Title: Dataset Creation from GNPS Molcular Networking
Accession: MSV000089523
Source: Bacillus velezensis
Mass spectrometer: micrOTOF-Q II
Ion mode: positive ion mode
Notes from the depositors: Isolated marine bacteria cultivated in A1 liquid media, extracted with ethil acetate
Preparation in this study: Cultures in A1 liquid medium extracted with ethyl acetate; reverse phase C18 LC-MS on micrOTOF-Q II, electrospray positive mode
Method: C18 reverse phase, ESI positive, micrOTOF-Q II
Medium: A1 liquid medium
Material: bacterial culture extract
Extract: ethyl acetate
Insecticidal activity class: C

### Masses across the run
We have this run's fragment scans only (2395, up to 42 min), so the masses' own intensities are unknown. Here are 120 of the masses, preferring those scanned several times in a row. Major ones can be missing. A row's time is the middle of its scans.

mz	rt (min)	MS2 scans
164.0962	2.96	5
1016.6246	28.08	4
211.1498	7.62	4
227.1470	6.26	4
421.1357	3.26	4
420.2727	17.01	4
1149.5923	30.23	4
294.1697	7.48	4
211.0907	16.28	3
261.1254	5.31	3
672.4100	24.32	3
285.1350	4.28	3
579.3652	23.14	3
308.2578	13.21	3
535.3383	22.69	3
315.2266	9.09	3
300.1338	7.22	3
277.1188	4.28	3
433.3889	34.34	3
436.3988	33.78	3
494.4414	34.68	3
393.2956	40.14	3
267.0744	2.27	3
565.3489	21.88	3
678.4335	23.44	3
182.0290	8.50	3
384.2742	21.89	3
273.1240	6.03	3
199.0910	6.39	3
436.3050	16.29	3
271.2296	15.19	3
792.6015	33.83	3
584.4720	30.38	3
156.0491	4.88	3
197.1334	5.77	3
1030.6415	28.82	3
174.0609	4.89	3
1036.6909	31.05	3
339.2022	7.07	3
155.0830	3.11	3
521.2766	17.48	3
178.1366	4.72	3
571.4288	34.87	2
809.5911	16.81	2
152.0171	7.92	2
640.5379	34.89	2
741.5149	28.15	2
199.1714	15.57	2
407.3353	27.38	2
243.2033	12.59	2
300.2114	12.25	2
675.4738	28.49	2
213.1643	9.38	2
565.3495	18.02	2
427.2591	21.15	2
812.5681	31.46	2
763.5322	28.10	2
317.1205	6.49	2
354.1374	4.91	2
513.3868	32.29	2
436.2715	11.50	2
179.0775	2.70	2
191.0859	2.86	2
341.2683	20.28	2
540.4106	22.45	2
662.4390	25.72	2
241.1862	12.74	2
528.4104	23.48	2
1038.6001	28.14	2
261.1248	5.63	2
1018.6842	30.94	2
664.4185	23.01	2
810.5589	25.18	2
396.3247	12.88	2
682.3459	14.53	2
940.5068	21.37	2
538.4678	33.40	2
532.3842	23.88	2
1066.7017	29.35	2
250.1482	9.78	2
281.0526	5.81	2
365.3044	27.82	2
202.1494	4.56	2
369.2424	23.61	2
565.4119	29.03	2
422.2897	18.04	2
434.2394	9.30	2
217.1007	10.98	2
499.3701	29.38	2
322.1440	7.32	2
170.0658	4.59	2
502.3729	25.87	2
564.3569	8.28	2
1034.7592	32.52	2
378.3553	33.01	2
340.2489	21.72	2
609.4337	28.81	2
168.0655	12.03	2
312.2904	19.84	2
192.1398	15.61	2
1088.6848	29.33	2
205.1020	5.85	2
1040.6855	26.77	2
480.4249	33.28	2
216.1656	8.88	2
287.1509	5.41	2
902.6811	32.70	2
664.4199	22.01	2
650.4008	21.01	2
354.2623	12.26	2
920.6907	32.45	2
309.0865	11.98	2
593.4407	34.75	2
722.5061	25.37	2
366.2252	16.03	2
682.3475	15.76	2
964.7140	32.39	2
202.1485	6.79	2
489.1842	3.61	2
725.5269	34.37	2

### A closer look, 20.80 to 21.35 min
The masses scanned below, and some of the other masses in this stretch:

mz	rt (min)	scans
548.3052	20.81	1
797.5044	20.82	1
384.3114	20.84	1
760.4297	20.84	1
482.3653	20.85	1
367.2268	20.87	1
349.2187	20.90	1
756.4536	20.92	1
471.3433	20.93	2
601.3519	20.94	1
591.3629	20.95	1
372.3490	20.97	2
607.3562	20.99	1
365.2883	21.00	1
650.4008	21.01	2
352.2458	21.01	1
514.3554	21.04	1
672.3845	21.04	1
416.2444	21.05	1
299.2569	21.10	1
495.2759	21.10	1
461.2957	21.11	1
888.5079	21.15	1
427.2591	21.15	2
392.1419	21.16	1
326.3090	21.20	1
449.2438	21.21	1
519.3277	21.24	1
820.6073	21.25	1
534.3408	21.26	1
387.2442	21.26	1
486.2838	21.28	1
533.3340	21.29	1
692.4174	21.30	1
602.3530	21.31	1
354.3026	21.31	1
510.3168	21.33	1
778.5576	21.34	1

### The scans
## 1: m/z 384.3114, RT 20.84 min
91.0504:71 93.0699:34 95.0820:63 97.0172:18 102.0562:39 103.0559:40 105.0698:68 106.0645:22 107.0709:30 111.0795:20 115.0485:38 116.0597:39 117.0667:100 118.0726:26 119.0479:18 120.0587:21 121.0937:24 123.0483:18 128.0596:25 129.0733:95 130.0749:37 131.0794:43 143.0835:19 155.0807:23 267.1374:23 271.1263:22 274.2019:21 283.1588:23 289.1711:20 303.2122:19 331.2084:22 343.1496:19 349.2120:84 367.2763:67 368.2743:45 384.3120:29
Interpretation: Ion formula probably C22H42NO4+. A better scan would help confirm this. Much of the strong signal is not assigned to this ion.

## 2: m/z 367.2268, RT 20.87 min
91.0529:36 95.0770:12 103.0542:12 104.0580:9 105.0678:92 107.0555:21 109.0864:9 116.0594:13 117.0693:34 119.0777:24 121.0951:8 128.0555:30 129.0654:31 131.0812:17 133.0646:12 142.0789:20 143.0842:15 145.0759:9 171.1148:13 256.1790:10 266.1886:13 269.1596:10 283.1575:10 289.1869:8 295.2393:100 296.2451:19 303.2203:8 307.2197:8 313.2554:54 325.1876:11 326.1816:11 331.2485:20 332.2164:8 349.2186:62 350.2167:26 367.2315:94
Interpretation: Precursor loses HCl to 331.2485. Low-mass fragments fit 121.0951 C4H13N2O2+.

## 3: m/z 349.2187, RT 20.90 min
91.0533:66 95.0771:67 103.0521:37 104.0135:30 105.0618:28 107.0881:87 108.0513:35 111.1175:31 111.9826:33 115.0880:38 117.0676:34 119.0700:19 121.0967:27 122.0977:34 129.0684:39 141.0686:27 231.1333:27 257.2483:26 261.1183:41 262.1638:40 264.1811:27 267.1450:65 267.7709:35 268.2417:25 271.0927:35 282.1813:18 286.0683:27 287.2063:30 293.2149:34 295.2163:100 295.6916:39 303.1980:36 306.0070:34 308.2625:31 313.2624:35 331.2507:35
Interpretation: Ion formula probably C24H29O2+. This ion alone may not settle the call. Much of the strong signal is not assigned to this ion.

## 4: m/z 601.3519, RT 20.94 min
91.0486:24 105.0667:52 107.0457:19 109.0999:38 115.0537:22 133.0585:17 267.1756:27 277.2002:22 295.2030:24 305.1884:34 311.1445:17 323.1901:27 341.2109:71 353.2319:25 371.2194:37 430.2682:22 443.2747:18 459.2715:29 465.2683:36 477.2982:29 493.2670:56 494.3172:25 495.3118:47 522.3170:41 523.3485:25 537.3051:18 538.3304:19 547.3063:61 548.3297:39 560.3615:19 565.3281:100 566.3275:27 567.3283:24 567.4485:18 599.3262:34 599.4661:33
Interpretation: Precursor loses 2 H2O to 565.3281.

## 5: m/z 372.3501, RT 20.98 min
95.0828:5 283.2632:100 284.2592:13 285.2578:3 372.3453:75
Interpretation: Ion formula probably C22H46NO3+. A better scan would help confirm this. Confidence 0.71.
Peaks:
283.2632 C18H35O2+ loss of C4H11NO
284.2592 C17H34NO2+ loss of C5H12O
372.3453 precursor

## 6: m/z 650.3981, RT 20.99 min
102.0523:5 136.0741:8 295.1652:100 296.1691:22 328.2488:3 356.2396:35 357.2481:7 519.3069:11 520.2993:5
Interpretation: Ion C34H56N3O9+, likely [M+H]+ of C34H55N3O9; structure open. Confidence 0.82. Likely class: Polypeptides.
Peaks:
136.0741 C8H10NO+

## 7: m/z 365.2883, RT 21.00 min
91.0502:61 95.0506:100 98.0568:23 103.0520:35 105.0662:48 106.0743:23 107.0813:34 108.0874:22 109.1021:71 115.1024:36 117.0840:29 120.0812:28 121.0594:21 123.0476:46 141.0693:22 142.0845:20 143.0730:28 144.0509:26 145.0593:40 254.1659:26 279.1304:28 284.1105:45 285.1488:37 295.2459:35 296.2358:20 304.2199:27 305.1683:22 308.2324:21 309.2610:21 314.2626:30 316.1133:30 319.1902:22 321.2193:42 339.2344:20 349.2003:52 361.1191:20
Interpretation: Low-mass fragments fit 109.1021 C8H13+, 95.0506 C6H7O+.

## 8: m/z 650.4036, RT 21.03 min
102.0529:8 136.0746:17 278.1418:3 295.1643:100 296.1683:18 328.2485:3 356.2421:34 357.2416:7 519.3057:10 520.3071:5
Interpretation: [M+H]+ of C34H55N3O9; a weak lead is CCCCCCCCCCCCCCCC(=O)NC(Cc1ccc(O)cc1)C(=O)NC(CCC(=O)O)C(=O)NC(C(=O)O)C(C)O or something close to it. Confidence 0.51. Likely class: Polypeptides.
Peaks:
102.0529 C4H8NO2+
136.0746 C8H10NO+
295.1643 C15H23N2O4+
356.2421 C19H34NO5+
357.2416 C23H33O3+

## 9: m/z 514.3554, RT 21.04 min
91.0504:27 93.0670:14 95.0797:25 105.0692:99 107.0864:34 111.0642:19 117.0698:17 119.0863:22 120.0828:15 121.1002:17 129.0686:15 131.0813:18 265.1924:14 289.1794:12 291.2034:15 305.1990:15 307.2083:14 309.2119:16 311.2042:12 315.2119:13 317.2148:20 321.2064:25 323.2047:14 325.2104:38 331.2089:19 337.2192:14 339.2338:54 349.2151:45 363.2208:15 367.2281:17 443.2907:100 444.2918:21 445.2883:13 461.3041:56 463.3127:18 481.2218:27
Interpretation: Low-mass fragments fit 111.0642 C4H7N4+, 107.0864 C8H11+.

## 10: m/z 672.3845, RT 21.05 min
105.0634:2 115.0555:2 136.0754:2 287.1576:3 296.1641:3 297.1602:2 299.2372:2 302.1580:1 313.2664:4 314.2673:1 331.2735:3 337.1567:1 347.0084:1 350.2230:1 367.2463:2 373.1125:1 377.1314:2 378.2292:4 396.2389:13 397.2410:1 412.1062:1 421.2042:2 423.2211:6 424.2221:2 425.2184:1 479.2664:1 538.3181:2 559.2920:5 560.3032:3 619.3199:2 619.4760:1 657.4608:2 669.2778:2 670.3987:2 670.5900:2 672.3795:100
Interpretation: Comes out with scan 8, and together they fit one molecule, C34H55N3O9, as [M+H]+ there and [M+Na]+ here. So this ion is probably C34H55N3NaO9+.
Peaks:
115.0555 C9H7+
136.0754 C8H10NO+
299.2372 C21H31O+
378.2292 C21H32NO5+
423.2211 C23H32N2NaO4+
425.2184 C22H33O8+
672.3795 precursor

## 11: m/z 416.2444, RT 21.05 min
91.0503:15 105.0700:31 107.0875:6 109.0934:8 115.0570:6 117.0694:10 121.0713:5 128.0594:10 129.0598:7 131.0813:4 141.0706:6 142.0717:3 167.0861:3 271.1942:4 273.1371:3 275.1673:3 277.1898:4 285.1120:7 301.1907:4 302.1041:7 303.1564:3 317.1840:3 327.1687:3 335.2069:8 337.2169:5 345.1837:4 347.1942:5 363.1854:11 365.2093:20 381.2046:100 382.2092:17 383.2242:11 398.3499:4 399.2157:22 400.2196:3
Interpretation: Ion formula probably C24H34NO5+. Confidence 0.85.
Peaks:
105.0700 C8H9+
117.0694 C9H9+
141.0706 C11H9+
285.1120 C17H17O4+
301.1907 C23H25+
302.1041 C16H16NO5+
337.2169 C23H29O2+ loss of CH5NO3
381.2046 C24H29O4+ loss of H2O + NH3
399.2157 C24H31O5+ loss of NH3

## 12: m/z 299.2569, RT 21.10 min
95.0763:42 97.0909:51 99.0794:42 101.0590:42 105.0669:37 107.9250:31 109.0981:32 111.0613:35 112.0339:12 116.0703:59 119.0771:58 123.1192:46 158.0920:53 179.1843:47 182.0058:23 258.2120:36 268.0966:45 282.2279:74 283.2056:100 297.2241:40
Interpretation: Precursor loses NH3 to 282.2279.

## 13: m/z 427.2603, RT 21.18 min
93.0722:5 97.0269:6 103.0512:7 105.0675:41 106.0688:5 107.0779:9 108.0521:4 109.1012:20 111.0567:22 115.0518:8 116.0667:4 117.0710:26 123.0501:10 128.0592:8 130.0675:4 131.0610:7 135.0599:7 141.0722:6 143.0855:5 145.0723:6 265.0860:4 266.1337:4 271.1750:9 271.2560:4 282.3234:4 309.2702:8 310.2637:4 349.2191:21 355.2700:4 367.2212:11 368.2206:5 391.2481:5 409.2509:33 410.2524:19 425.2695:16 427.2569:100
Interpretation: Precursor loses H2O to 409.2509. Low-mass fragments fit 109.1012 C8H13+.

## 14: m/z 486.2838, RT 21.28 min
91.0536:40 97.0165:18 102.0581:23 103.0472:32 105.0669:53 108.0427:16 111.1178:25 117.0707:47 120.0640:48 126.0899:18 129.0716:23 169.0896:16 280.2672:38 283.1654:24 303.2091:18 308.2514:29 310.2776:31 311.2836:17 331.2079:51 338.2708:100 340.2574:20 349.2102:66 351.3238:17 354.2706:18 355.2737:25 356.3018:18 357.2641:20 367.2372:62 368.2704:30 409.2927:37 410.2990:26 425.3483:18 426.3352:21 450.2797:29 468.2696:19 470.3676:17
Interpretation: Precursor loses H2O to 468.2696. Low-mass fragments fit 120.0640 C4H10NO3+, 111.1178 C8H15+.

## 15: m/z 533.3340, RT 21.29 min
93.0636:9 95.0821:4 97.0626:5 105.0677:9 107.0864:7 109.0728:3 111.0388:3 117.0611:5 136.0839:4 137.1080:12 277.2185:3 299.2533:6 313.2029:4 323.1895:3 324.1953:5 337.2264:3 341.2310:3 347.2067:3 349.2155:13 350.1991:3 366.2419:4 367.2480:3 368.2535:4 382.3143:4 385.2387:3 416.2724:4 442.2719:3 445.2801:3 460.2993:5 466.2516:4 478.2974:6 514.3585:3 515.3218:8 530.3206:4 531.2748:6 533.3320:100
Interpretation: Precursor loses H2O to 515.3218, C3H9NO2 to 442.2719. Low-mass fragments fit 137.1080 C8H13N2+, 107.0864 C8H11+. Formula candidates: C26H50N2O7P+, score 0.30; C28H45N4O6+, score 0.16.

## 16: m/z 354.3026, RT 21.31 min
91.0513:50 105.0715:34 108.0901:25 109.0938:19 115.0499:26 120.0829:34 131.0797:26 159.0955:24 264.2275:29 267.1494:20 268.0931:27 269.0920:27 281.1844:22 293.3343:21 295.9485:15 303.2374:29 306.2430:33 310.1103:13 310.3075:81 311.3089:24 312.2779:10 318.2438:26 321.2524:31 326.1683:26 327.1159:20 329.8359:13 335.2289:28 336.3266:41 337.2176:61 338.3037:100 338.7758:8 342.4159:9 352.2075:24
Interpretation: Ion formula probably C21H40NO3+.

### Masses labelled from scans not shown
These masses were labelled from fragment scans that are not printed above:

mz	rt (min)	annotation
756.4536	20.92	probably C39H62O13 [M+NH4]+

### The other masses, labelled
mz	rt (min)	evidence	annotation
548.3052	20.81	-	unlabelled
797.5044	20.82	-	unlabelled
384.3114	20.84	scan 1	tentatively C22H42NO4+ (the spectrum may be mixed)
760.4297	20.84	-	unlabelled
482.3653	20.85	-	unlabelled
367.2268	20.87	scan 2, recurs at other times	unlabelled (perhaps background, or a peak's tail)
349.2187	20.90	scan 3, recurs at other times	tentatively C24H29O2+ (the spectrum may be mixed) (perhaps background, or a peak's tail)
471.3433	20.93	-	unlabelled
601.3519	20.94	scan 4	unlabelled
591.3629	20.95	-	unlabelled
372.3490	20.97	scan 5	tentatively C22H46NO3+
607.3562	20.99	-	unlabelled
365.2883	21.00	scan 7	unlabelled
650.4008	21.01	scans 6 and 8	tentatively CCCCCCCCCCCCCCCC(=O)NC(Cc1ccc(O)cc1)C(=O)NC(CCC(=O)O)C(=O)NC(C(=O)O)C(C)O or an isomer, C34H55N3O9 [M+H]+
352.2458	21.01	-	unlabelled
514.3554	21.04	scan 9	unlabelled
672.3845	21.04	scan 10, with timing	probably [M+Na]+ of the molecule that gives 650.4008 (C34H55N3O9)
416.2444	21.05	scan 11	tentatively C24H34NO5+
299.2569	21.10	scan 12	unlabelled
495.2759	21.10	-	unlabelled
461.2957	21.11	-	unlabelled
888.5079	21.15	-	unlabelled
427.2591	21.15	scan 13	unlabelled
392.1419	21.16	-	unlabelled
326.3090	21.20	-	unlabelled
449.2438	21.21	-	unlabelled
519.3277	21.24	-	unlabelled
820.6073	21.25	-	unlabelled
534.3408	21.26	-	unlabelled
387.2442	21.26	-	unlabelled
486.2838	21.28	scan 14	unlabelled
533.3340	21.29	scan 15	unlabelled
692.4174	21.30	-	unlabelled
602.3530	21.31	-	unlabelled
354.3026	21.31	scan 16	tentatively C21H40NO3+
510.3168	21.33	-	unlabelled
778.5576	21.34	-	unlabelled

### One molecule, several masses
- At 21.01 min, 2 masses probably come from one molecule, tentatively CCCCCCCCCCCCCCCC(=O)NC(Cc1ccc(O)cc1)C(=O)NC(CCC(=O)O)C(=O)NC(C(=O)O)C(C)O or an isomer (C34H55N3O9): 650.4008 [M+H]+ and 672.3845 [M+Na]+.